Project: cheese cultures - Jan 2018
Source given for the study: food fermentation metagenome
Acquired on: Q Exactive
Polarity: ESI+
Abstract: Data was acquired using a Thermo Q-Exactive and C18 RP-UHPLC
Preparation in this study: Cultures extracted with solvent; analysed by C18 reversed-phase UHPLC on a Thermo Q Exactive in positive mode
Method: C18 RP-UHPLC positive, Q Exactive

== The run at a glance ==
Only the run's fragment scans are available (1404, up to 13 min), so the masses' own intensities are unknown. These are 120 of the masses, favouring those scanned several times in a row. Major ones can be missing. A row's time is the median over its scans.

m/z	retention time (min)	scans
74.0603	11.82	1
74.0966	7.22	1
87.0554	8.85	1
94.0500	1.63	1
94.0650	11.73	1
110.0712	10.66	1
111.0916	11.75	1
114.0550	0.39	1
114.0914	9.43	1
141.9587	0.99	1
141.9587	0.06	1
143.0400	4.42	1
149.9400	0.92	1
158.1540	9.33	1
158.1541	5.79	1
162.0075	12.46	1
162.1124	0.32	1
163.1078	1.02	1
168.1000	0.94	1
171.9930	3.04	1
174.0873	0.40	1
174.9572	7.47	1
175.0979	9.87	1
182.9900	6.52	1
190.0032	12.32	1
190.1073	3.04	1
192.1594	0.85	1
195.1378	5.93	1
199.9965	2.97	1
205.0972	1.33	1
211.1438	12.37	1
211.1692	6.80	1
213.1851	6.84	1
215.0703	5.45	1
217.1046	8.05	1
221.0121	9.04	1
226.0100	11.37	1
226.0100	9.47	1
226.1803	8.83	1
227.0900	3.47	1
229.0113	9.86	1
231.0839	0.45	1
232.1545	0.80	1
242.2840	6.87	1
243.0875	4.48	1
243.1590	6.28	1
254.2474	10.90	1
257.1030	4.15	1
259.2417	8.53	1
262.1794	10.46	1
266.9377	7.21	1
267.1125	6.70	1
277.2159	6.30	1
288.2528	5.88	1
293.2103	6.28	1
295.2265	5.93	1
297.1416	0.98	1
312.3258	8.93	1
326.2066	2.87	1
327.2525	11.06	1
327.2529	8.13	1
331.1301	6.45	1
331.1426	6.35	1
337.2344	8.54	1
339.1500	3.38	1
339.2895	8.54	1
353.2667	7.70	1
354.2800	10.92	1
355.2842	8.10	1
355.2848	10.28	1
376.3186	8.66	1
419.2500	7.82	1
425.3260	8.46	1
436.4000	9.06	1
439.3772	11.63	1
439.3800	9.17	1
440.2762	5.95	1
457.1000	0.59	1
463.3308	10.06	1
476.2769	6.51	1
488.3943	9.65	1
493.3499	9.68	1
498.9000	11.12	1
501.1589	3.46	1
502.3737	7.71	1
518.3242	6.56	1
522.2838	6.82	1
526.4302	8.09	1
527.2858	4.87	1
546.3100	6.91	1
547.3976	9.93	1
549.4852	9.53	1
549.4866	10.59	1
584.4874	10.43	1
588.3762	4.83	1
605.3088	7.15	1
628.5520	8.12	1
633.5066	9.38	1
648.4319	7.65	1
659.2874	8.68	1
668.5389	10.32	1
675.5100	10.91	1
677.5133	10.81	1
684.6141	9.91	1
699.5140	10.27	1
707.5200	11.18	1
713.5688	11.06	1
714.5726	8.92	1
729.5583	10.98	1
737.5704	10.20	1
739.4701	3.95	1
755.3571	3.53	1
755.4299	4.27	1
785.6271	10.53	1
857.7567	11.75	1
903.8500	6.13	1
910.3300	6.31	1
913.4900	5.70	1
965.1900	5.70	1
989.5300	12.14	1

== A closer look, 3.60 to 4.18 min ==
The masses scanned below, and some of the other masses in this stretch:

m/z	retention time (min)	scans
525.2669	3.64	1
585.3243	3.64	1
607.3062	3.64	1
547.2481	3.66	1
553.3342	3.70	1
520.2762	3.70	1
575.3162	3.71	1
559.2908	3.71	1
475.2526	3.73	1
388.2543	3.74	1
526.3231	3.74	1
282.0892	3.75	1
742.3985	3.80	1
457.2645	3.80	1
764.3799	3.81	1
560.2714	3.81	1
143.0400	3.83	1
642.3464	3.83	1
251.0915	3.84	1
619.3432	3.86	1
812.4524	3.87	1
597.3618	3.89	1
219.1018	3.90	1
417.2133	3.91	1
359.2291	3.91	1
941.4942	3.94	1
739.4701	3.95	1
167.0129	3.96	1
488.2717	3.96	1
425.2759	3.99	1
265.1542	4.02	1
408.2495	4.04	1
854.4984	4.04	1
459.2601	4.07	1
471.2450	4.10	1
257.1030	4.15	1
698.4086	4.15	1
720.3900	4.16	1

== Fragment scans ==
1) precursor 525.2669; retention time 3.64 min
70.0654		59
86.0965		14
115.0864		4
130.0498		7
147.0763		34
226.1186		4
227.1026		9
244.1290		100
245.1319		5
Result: Peaks explained: 244.1290 C10H18N3O4+, 147.0763 C5H11N2O3+, 70.0654 C4H8N+. The ion is C23H37N6O8+.

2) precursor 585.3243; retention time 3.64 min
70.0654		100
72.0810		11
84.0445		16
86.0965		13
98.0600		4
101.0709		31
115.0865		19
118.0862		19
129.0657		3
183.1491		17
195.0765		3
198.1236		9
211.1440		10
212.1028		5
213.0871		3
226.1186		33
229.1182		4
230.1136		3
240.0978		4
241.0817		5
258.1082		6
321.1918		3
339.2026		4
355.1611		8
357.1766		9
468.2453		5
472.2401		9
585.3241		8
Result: Peaks explained: 226.1186 C10H16N3O3+, 70.0654 C4H8N+. Likely formula C26H44N6O9 ([M+H]+, ion C26H45N6O9+).

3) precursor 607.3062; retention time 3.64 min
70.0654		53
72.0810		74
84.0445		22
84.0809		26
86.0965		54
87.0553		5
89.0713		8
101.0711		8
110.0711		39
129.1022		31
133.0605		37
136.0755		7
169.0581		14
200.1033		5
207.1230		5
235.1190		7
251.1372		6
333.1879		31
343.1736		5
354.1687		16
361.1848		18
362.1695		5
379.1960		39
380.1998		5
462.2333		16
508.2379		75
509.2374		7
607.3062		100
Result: Elutes with scan 2, and together they fit one molecule, C26H44N6O9, as [M+H]+ there and [M+Na]+ here. The ion is then C26H44N6NaO9+.

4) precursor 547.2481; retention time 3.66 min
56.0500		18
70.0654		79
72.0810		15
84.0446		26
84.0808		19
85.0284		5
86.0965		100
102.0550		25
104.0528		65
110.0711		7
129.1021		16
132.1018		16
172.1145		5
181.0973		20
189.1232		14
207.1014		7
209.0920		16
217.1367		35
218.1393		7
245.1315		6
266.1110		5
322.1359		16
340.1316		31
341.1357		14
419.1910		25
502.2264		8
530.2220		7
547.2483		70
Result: Small ions: 102.0550 C4H8NO2+, 86.0965 C5H12N+, 84.0808 C5H10N+, 84.0446 C4H6NO+, 70.0654 C4H8N+. Often a marker: 86.0965 (leucine or isoleucine immonium), 84.0808 (lysine or pipecolate immonium), 84.0446 (glutamate or glutamine fragment); isomers are possible. Tentative formulas, best first: C28H39N2O7S+, score 0.22. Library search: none.

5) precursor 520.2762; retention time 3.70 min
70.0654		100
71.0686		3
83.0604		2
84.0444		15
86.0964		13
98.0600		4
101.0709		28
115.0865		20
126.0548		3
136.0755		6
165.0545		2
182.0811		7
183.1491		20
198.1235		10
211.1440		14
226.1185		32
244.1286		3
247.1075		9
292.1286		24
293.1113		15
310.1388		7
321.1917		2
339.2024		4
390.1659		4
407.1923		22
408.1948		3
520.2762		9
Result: Fragment formulas: 407.1923 C19H27N4O6+, 292.1286 C14H18N3O4+, 226.1185 C10H16N3O3+, 183.1491 C10H19N2O+, 101.0709 C4H9N2O+, 70.0654 C4H8N+. Likely formula C25H37N5O7 ([M+H]+, ion C25H38N5O7+).

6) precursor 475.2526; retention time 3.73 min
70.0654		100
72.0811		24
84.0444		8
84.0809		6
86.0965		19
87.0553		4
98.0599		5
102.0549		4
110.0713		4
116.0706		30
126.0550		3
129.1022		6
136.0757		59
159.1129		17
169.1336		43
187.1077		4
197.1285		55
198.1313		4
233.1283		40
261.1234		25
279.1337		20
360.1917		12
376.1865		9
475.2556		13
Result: Peaks explained: 197.1285 C10H17N2O2+, 136.0757 C8H10NO+, 70.0654 C4H8N+. Likely formula C24H34N4O6 ([M+H]+, ion C24H35N4O6+). Likely class: Polypeptides.
Candidates for C24H34N4O6 [M+H]+, with the chance of each: CC(C)C(N)C(=O)N1CCCC1C(=O)NC(Cc1ccc(O)cc1)C(=O)N1CCCC1C(=O)O (in silico), p=22% | none of these, p=78%

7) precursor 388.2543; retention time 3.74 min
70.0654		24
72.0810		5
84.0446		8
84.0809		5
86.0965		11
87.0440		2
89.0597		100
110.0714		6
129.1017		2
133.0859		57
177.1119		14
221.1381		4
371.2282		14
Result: Assigned product ions: 133.0859 C6H13O3+, 89.0597 C4H9O2+. The ion is C16H38NO9+.

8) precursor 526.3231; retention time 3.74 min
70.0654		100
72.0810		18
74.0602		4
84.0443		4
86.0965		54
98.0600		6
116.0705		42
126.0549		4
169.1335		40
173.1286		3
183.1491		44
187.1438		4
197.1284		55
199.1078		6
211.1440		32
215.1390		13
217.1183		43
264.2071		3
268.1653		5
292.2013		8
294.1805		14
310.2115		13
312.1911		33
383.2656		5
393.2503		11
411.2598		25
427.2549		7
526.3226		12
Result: Fragments: 197.1284 C10H17N2O2+, 70.0654 C4H8N+. Likely formula C25H43N5O7 ([M+H]+, ion C25H44N5O7+). Likely class: Polypeptides.

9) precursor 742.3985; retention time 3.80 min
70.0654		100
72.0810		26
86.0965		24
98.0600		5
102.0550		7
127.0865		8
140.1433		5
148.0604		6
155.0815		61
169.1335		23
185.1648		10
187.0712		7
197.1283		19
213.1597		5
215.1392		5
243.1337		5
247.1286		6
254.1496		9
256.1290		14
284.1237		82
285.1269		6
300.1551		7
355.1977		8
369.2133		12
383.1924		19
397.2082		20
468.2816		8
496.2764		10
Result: Peaks explained: 284.1237 C12H18N3O5+, 155.0815 C7H11N2O2+, 72.0810 C4H10N+, 70.0654 C4H8N+. Likely formula C33H55N7O12 ([M+H]+, ion C33H56N7O12+).
Candidates for C33H55N7O12 [M+H]+, with the chance of each: CCC(C)C(NC(=O)C(CCC(=O)O)NC(=O)CNC(=O)C1CCCN1C(=O)C(N)C(C)C)C(=O)NC(C(=O)NC(CCC(=O)O)C(=O)O)C(C)C, p=43% | CC(C)CC(NC(=O)C(CCC(=O)O)NC(=O)CNC(=O)C1CCCN1C(=O)C(N)C(C)C)C(=O)NC(C(=O)NC(CCC(=O)O)C(=O)O)C(C)C (in silico), p=3% | none of these, p=54%

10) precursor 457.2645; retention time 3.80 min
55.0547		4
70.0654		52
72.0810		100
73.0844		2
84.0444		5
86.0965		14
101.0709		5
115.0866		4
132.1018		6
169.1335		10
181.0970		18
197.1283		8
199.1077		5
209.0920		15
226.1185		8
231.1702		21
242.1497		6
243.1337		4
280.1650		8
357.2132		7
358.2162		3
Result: Fragments: 231.1702 C11H23N2O3+, 181.0970 C9H13N2O2+, 72.0810 C4H10N+, 70.0654 C4H8N+. Likely formula C21H36N4O7 ([M+H]+, ion C21H37N4O7+). Likely class: Polypeptides.
Candidates for C21H36N4O7 [M+H]+, with the chance of each: CC(C)CC(NC(=O)C(NC(=O)C1CCCN1C(=O)C(N)CCC(=O)O)C(C)C)C(=O)O (in silico), p=13% | CCC(C)C(NC(=O)C(NC(=O)C1CCCN1C(=O)C(N)CCC(=O)O)C(C)C)C(=O)O (in silico), p=6% | none of these, p=81%

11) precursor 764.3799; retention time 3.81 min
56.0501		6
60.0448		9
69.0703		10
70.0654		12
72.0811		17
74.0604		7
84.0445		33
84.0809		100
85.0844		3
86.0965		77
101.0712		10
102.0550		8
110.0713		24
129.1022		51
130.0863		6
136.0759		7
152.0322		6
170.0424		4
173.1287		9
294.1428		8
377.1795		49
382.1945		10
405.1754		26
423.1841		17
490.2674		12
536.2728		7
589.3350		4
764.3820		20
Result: Comes out with scan 9, and the two masses fit one molecule, C33H55N7O12, as [M+H]+ there and [M+Na]+ here. Tentatively CCC(C)C(NC(=O)C(CCC(=O)O)NC(=O)CNC(=O)C1CCCN1C(=O)C(N)C(C)C)C(=O)NC(C(=O)NC(CCC(=O)O)C(=O)O)C(C)C or a related isomer (C33H55N7O12, [M+Na]+). Another ion of the same compound would help confirm this.

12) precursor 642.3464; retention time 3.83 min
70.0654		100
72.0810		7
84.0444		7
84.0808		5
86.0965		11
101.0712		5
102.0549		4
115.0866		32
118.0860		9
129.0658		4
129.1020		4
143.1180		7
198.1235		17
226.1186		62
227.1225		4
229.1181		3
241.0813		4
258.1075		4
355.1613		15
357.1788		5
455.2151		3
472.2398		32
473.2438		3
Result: Fragments: 472.2398 C20H34N5O8+, 226.1186 C10H16N3O3+, 115.0866 C5H11N2O+, 70.0654 C4H8N+. Likely formula C28H47N7O10 ([M+H]+, ion C28H48N7O10+).

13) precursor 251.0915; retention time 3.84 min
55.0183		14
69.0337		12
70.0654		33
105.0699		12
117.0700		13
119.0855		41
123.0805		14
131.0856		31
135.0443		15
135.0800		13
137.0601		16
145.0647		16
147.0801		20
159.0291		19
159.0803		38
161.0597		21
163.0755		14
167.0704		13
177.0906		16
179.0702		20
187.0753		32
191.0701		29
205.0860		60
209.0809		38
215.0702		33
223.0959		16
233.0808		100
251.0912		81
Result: Precursor loses H2O to 233.0808, 2 H2O to 215.0702, C2H2O to 209.0809, CH2O2 to 205.0860. Small ions: 159.0291 C6H7O5+, 137.0601 C8H9O2+, 131.0856 C10H11+, 119.0855 C9H11+, 70.0654 C4H8N+. Often a marker: 70.0654 (proline immonium); isomers are possible. No confident formula. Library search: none.

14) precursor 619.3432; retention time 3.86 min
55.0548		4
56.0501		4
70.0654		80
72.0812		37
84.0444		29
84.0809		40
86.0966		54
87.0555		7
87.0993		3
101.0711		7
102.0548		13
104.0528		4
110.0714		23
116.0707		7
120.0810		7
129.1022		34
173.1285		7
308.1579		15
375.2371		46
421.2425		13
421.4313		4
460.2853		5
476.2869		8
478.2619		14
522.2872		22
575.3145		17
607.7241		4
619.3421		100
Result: Small ions: 129.1022 C6H13N2O+, 86.0966 C5H12N+, 84.0809 C5H10N+, 72.0812 C4H10N+, 70.0654 C4H8N+. Often a marker: 86.0966 (leucine or isoleucine immonium), 84.0809 (lysine or pipecolate immonium), 70.0654 (proline immonium); isomers are possible. No confident formula. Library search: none.

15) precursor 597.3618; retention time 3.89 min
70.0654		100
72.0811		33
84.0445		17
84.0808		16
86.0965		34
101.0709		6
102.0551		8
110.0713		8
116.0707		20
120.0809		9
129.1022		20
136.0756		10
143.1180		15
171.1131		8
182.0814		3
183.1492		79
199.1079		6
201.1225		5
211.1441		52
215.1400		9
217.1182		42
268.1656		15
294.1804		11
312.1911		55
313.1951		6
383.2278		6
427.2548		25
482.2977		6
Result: Fragments: 312.1911 C15H26N3O4+, 183.1492 C10H19N2O+, 70.0654 C4H8N+. Likely formula C28H48N6O8 ([M+H]+, ion C28H49N6O8+). Likely class: Polypeptides.

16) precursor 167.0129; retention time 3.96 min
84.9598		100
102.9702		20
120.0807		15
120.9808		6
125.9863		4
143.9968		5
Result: Probably not a sample metabolite as such: calcium adduct ion, CaC5H7N2O2+.

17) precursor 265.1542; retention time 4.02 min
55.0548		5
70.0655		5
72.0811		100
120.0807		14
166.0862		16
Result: Likely Valylphenylalanine, CC(C)C(N)C(=O)NC(Cc1ccccc1)C(=O)O or a close isomer (C14H20N2O3, [M+H]+). Likely class: Carboxylic acids and derivatives.
Candidates for C14H20N2O3 [M+H]+, with the chance of each: Valylphenylalanine, CC(C)C(N)C(=O)NC(Cc1ccccc1)C(=O)O, p=38% | none of these, p=62%

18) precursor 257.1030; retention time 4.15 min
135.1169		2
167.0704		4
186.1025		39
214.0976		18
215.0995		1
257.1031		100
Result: Precursor loses HNCO to 214.0976. Fragments: 214.0976 C12H12N3O+, 186.1025 C11H12N3+. [M+H]+ of C13H12N4O2, probably Lumiflavin, Cc1cc2nc3c(O)nc(=O)nc-3n(C)c2cc1C. Likely class: Pteridines and derivatives.
Candidates for C13H12N4O2 [M+H]+, with the chance of each: Lumiflavin, Cc1cc2nc3c(O)nc(=O)nc-3n(C)c2cc1C, p=81% | none of these, p=19%

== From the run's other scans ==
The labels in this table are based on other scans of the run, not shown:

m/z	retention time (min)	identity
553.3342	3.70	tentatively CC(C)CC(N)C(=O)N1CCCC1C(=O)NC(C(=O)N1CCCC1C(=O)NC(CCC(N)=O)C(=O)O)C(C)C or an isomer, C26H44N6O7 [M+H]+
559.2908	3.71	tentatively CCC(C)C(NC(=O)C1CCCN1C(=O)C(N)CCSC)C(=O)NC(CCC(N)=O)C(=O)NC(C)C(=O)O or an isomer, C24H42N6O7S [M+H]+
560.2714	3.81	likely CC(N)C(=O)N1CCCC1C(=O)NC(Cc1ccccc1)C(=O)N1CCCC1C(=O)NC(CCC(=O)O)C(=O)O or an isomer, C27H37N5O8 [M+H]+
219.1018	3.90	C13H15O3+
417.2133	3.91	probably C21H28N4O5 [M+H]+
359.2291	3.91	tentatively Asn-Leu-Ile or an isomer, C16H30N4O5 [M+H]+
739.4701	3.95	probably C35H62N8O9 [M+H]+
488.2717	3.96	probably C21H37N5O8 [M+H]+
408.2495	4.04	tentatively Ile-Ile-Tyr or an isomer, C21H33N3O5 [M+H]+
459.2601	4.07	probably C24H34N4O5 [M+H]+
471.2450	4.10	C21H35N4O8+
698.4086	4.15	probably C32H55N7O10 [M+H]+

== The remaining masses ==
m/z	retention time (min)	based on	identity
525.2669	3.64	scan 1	C23H37N6O8+
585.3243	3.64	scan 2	probably C26H44N6O9 [M+H]+
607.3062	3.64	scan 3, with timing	probably [M+Na]+ of the molecule that gives 585.3243 (C26H44N6O9)
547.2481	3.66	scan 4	unlabelled
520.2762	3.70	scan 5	probably C25H37N5O7 [M+H]+
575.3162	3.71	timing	probably [M+Na]+ of the molecule that gives 553.3342 (C26H44N6O7)
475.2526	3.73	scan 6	probably C24H34N4O6 [M+H]+
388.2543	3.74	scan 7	C16H38NO9+
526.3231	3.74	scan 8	probably C25H43N5O7 [M+H]+
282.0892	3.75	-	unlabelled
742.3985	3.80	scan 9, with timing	probably [M+H]+ of the molecule that gives 764.3799 (C33H55N7O12)
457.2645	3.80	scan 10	probably C21H36N4O7 [M+H]+
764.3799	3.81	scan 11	tentatively CCC(C)C(NC(=O)C(CCC(=O)O)NC(=O)CNC(=O)C1CCCN1C(=O)C(N)C(C)C)C(=O)NC(C(=O)NC(CCC(=O)O)C(=O)O)C(C)C or an isomer, C33H55N7O12 [M+Na]+
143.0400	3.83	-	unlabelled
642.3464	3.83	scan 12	probably C28H47N7O10 [M+H]+
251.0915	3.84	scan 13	unlabelled
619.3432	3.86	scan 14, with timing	probably [M+Na]+ of the molecule that gives 597.3618 (C28H48N6O8)
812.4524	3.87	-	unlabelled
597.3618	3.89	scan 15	probably C28H48N6O8 [M+H]+
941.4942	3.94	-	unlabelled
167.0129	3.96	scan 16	probably a calcium adduct ion
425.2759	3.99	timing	probably [M+NH4]+ of the molecule that gives 408.2495 (tentatively Ile-Ile-Tyr or an isomer)
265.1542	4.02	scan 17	likely Valylphenylalanine or an isomer, C14H20N2O3 [M+H]+
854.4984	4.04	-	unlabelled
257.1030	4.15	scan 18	likely Lumiflavin, C13H12N4O2 [M+H]+
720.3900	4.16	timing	probably [M+Na]+ of the molecule that gives 698.4086 (C32H55N7O10)

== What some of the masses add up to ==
- At 3.64 min, 2 masses probably come from one molecule, C26H44N6O9: 585.3243 [M+H]+ and 607.3062 [M+Na]+.
- At 3.70 min, 2 masses probably come from one molecule, tentatively CC(C)CC(N)C(=O)N1CCCC1C(=O)NC(C(=O)N1CCCC1C(=O)NC(CCC(N)=O)C(=O)O)C(C)C or an isomer (C26H44N6O7): 553.3342 [M+H]+ and 575.3162 [M+Na]+.
- At 3.81 min, 2 masses probably come from one molecule, tentatively CCC(C)C(NC(=O)C(CCC(=O)O)NC(=O)CNC(=O)C1CCCN1C(=O)C(N)C(C)C)C(=O)NC(C(=O)NC(CCC(=O)O)C(=O)O)C(C)C or an isomer (C33H55N7O12): 764.3799 [M+Na]+ and 742.3985 [M+H]+.
- At 3.89 min, 2 masses probably come from one molecule, C28H48N6O8: 597.3618 [M+H]+ and 619.3432 [M+Na]+.
- At 4.04 min, 2 masses probably come from one molecule, tentatively Ile-Ile-Tyr or an isomer (C21H33N3O5): 408.2495 [M+H]+ and 425.2759 [M+NH4]+.
- At 4.15 min, 2 masses probably come from one molecule, C32H55N7O10: 698.4086 [M+H]+ and 720.3900 [M+Na]+.